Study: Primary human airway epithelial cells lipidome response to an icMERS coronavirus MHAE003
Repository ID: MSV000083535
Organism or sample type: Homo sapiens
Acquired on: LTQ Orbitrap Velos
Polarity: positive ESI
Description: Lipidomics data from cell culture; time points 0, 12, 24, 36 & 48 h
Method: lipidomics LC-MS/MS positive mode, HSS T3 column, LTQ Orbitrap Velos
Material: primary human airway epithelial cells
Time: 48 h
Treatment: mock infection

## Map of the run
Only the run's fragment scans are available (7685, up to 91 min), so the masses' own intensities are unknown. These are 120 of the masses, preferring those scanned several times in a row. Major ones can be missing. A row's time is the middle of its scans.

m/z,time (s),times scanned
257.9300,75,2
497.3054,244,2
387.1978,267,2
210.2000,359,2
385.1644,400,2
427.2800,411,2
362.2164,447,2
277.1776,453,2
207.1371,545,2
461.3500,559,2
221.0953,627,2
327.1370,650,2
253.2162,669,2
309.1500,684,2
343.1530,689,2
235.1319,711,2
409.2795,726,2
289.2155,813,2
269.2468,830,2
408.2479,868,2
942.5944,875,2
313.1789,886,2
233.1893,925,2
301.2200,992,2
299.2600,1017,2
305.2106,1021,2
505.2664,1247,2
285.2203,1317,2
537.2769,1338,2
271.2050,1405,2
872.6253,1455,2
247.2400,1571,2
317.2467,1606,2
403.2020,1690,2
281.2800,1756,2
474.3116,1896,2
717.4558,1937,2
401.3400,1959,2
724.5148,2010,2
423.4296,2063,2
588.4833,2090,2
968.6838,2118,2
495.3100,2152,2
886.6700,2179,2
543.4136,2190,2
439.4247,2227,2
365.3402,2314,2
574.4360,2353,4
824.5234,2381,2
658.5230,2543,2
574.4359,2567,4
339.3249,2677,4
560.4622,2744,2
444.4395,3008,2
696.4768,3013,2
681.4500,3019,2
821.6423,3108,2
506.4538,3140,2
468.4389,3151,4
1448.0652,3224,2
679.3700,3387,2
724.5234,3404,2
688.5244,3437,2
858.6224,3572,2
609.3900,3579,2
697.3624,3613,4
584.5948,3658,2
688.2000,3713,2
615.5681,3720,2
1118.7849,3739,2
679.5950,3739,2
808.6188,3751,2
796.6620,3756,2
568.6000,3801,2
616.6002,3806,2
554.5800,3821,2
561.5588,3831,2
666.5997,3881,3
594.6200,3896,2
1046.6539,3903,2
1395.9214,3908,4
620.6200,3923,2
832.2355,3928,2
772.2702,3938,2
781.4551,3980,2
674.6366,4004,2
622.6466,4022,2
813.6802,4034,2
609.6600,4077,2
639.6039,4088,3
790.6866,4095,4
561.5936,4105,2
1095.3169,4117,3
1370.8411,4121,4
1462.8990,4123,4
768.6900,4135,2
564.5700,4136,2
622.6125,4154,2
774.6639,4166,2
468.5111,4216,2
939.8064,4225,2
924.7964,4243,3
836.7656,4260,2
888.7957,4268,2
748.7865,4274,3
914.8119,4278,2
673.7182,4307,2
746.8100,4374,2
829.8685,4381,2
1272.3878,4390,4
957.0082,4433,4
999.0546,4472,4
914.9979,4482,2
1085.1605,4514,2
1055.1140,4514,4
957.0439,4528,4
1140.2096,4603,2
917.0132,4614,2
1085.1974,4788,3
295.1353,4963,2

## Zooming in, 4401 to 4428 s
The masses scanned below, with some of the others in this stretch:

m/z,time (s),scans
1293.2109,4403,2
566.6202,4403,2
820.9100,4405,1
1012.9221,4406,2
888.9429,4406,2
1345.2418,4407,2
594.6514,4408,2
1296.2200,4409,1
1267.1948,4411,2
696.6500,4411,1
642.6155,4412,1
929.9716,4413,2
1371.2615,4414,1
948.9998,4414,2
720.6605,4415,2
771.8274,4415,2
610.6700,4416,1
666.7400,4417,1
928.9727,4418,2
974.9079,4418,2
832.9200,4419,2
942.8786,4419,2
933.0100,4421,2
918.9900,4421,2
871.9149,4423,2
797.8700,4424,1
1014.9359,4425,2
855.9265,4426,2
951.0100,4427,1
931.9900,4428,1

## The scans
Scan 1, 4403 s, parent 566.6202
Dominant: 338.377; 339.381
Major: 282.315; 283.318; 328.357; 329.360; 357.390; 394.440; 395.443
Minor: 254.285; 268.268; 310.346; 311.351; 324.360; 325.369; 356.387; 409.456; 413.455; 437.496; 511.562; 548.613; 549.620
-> Tentative composition C38H80NO+.

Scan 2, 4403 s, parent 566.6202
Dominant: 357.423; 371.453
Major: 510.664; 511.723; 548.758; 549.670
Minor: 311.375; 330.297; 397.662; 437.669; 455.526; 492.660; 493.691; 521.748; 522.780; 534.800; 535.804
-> The ion is C38H80NO+. A better scan would help confirm this.

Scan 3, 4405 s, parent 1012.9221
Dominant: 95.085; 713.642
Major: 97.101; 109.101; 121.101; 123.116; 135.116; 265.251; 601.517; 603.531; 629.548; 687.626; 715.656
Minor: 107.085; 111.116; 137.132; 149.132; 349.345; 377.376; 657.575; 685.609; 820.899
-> triacylglycerol; TG 62:4; C65H118O6; [M+NH4]+.
Assigned peaks:
m/z 95.085 C7H11+
m/z 97.101 C7H13+
m/z 107.085 C8H11+
m/z 109.101 C8H13+
m/z 111.116 C8H15+
m/z 121.101 C9H13+
m/z 123.116 C9H15+
m/z 135.116 C10H15+
m/z 137.132 C10H17+
m/z 149.132 C11H17+
m/z 265.251 C18H33O+
m/z 349.345 C24H45O+
m/z 377.376 C26H49O+
m/z 601.517 C39H69O4+
m/z 603.531 C39H71O4+
m/z 629.548 C41H73O4+
m/z 685.609 C45H81O4+
m/z 687.626 C45H83O4+
m/z 713.642 C47H85O4+
m/z 715.656 C47H87O4+

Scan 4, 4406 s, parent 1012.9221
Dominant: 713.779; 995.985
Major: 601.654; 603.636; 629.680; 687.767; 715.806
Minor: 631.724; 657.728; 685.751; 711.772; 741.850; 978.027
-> Tentative composition C65H122NO6+. (p = 0.87). Class: Glycerolipids.
Assigned peaks:
m/z 657.728 C47H93+
m/z 711.772 C51H99+
m/z 715.806 C51H103+

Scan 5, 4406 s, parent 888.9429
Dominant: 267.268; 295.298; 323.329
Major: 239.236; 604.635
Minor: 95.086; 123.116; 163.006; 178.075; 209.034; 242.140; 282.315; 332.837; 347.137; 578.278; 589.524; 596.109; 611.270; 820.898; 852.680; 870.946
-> By mass alone: 123.116 C9H15+, 95.086 C7H11+.

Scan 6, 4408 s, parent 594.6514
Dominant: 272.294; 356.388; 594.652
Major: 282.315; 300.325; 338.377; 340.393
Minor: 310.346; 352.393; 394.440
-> The ion is C40H84NO+. (p = 0.97).
Assigned peaks:
m/z 272.294 C17H38NO+
m/z 282.315 C19H40N+
m/z 300.325 C19H42NO+
m/z 310.346 C21H44N+
m/z 338.377 C23H48N+
m/z 340.393 C23H50N+
m/z 352.393 C24H50N+
m/z 356.388 C23H50NO+
m/z 394.440 C27H56N+
m/z 594.652 precursor

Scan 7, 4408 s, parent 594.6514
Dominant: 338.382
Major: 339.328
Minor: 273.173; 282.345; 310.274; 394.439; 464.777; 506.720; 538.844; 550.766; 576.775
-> The ion is C40H84NO+. A better scan would help confirm this.

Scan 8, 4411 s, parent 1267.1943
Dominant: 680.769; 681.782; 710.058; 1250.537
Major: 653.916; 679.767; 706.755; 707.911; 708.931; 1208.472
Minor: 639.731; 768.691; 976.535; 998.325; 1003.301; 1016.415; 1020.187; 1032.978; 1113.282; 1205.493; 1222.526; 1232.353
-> Tentative composition C86H156NO4+. This ion alone may not settle the call. Some main peaks are unassigned, so the spectrum may be mixed.

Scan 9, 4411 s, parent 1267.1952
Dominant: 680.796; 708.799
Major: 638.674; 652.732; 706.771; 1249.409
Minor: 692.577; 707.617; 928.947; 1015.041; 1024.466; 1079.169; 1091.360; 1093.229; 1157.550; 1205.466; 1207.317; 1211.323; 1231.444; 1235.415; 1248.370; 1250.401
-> Tentative composition C86H156NO4+. This ion alone may not settle the call. Some main peaks are unassigned, so the spectrum may be mixed.

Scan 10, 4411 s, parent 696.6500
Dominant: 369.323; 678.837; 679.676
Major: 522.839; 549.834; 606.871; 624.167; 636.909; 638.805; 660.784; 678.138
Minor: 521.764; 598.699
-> Tentative composition C43H86NO5+. A better scan would help confirm this.

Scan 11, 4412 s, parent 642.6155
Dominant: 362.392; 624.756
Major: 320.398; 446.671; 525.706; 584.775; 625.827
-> Tentative composition C43H80NO2+.

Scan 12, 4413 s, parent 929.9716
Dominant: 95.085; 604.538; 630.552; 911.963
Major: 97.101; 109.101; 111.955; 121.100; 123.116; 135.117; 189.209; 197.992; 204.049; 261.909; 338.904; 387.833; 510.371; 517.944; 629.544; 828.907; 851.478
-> Neutral losses: H2O to 911.963. By mass alone: 135.117 C10H15+, 109.101 C8H13+, 97.101 C7H13+, 95.085 C7H11+.

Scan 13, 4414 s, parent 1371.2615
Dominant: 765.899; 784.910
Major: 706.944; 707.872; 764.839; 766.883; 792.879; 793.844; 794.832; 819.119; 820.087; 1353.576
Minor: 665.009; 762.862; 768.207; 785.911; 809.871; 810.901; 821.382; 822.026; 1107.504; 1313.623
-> Tentative composition C94H164NO4+. This ion alone may not settle the call. Some main peaks are unassigned, so the spectrum may be mixed.

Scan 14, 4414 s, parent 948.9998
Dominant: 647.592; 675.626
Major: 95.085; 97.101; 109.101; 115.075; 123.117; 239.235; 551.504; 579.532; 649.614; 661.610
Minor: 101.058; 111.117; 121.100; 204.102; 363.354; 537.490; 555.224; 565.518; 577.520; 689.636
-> By mass alone: 123.117 C9H15+, 121.100 C9H13+, 111.117 C8H15+, 109.101 C8H13+, 97.101 C7H13+, 95.085 C7H11+.

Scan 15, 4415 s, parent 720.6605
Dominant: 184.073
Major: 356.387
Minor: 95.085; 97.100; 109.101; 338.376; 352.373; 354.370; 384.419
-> By mass alone: 109.101 C8H13+, 97.100 C7H13+, 95.085 C7H11+.

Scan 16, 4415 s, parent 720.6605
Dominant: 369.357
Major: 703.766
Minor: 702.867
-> Tentative composition C49H86NO2+. A better scan would help confirm this. (p = 0.72)

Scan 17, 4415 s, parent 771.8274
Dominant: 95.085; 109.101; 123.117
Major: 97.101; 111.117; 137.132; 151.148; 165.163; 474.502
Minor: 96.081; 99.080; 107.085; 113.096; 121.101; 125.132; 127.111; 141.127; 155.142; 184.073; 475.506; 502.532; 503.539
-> By mass alone: 165.163 C12H21+, 151.148 C11H19+, 137.132 C10H17+, 125.132 C9H17+, 123.117 C9H15+, 121.101 C9H13+, 111.117 C8H15+, 109.101 C8H13+, 107.085 C8H11+, 97.101 C7H13+, 96.081 C6H10N+, 95.085 C7H11+.

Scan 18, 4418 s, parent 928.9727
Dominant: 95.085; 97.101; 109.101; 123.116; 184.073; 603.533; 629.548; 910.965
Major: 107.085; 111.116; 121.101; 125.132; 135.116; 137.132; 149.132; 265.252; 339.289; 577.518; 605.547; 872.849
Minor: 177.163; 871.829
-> Neutral losses: H2O to 910.965. By mass alone: 149.132 C11H17+, 137.132 C10H17+, 135.116 C10H15+, 125.132 C9H17+, 123.116 C9H15+, 121.101 C9H13+, 111.116 C8H15+, 109.101 C8H13+, 107.085 C8H11+, 97.101 C7H13+, 95.085 C7H11+.

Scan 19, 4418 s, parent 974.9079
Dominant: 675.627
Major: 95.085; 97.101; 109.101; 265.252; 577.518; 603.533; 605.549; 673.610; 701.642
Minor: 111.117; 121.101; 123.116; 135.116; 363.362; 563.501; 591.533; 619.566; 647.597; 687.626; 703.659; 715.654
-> Level 3: TG 59:2 | C62H116O6 | [M+NH4]+.
Assigned peaks:
m/z 95.085 C7H11+
m/z 97.101 C7H13+
m/z 109.101 C8H13+
m/z 111.117 C8H15+
m/z 121.101 C9H13+
m/z 123.116 C9H15+
m/z 135.116 C10H15+
m/z 265.252 C18H33O+
m/z 363.362 C25H47O+
m/z 563.501 C36H67O4+
m/z 577.518 C37H69O4+
m/z 591.533 C38H71O4+
m/z 603.533 C39H71O4+
m/z 605.549 C39H73O4+
m/z 619.566 C40H75O4+
m/z 647.597 C42H79O4+
m/z 673.610 C44H81O4+
m/z 675.627 C44H83O4+
m/z 687.626 C45H83O4+
m/z 701.642 C46H85O4+
m/z 703.659 C46H87O4+
m/z 715.654 C47H87O4+

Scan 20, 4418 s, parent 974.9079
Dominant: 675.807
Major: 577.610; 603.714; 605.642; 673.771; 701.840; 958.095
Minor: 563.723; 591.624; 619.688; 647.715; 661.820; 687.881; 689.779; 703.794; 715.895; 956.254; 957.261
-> Tentative composition C62H120NO6+.

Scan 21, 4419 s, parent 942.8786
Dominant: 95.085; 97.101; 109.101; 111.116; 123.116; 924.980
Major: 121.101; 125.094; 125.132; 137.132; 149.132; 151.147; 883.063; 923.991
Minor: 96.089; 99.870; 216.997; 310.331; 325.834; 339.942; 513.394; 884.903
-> Tentative composition C61H116NO5+. A better scan would help confirm this. (p = 0.75).
Assigned peaks:
m/z 95.085 C7H11+
m/z 97.101 C7H13+
m/z 109.101 C8H13+
m/z 111.116 C8H15+
m/z 121.101 C9H13+
m/z 123.116 C9H15+
m/z 125.132 C9H17+
m/z 137.132 C10H17+
m/z 149.132 C11H17+
m/z 151.147 C11H19+
m/z 513.394 C33H53O4+

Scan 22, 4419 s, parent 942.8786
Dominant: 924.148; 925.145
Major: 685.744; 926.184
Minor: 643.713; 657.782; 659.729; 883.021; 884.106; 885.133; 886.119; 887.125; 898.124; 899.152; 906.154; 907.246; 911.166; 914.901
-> Tentative composition C61H116NO5+. A better scan would help confirm this.

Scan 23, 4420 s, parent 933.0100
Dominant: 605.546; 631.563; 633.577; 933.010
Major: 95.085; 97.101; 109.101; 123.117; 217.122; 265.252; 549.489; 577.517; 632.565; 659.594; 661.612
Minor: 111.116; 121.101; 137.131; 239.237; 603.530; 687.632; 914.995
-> By mass alone: 123.117 C9H15+, 121.101 C9H13+, 111.116 C8H15+, 109.101 C8H13+, 97.101 C7H13+, 95.085 C7H11+.

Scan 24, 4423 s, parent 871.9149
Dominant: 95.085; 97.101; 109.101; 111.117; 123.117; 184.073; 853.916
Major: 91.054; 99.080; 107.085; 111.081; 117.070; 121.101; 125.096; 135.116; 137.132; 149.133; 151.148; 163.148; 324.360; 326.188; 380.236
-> By mass alone: 163.148 C12H19+, 151.148 C11H19+, 149.133 C11H17+, 137.132 C10H17+, 135.116 C10H15+, 123.117 C9H15+, 121.101 C9H13+, 117.070 C9H9+, 111.117 C8H15+, 111.081 C7H11O+, 109.101 C8H13+, 107.085 C8H11+, 97.101 C7H13+, 95.085 C7H11+, 91.054 C7H7+.

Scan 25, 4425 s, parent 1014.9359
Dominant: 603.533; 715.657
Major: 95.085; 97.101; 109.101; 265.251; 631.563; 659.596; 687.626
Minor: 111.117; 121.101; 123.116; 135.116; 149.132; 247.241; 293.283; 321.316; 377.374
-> Level 3: TG 62:3 | C65H120O6 | [M+NH4]+.
Assigned peaks:
m/z 95.085 C7H11+
m/z 97.101 C7H13+
m/z 109.101 C8H13+
m/z 111.117 C8H15+
m/z 121.101 C9H13+
m/z 123.116 C9H15+
m/z 135.116 C10H15+
m/z 149.132 C11H17+
m/z 247.241 C18H31+
m/z 265.251 C18H33O+
m/z 293.283 C20H37O+
m/z 321.316 C22H41O+
m/z 603.533 C39H71O4+
m/z 631.563 C41H75O4+
m/z 659.596 C43H79O4+
m/z 687.626 C45H83O4+
m/z 715.657 C47H87O4+

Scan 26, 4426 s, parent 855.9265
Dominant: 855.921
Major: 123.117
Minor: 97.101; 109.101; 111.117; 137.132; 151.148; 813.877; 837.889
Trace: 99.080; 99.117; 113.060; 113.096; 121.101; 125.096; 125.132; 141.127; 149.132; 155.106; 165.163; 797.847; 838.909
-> By mass alone: 165.163 C12H21+, 151.148 C11H19+, 149.132 C11H17+, 137.132 C10H17+, 125.132 C9H17+, 123.117 C9H15+, 121.101 C9H13+, 111.117 C8H15+, 109.101 C8H13+, 99.117 C7H15+, 97.101 C7H13+.

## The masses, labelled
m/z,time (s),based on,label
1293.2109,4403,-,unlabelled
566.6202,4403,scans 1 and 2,tentatively C38H80NO+
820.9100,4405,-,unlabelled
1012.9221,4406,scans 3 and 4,"TG 62:4, C65H118O6 [M+NH4]+"
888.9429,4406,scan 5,unlabelled
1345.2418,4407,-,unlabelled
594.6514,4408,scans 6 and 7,C40H84NO+
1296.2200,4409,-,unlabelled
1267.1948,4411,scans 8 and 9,tentatively C86H156NO4+ (the spectrum may be mixed)
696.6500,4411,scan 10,tentatively C43H86NO5+
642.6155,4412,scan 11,tentatively C43H80NO2+
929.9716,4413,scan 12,unlabelled
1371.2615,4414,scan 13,tentatively C94H164NO4+ (the spectrum may be mixed)
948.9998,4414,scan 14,unlabelled
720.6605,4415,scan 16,tentatively C49H86NO2+
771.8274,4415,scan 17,unlabelled
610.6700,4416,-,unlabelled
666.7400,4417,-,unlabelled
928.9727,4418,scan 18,unlabelled
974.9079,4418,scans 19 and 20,"TG 59:2, C62H116O6 [M+NH4]+"
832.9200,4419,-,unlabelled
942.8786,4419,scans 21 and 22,tentatively C61H116NO5+
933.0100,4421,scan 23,unlabelled
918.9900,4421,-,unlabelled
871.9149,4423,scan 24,unlabelled
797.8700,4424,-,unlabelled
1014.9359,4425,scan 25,"TG 62:3, C65H120O6 [M+NH4]+"
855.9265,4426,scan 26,unlabelled
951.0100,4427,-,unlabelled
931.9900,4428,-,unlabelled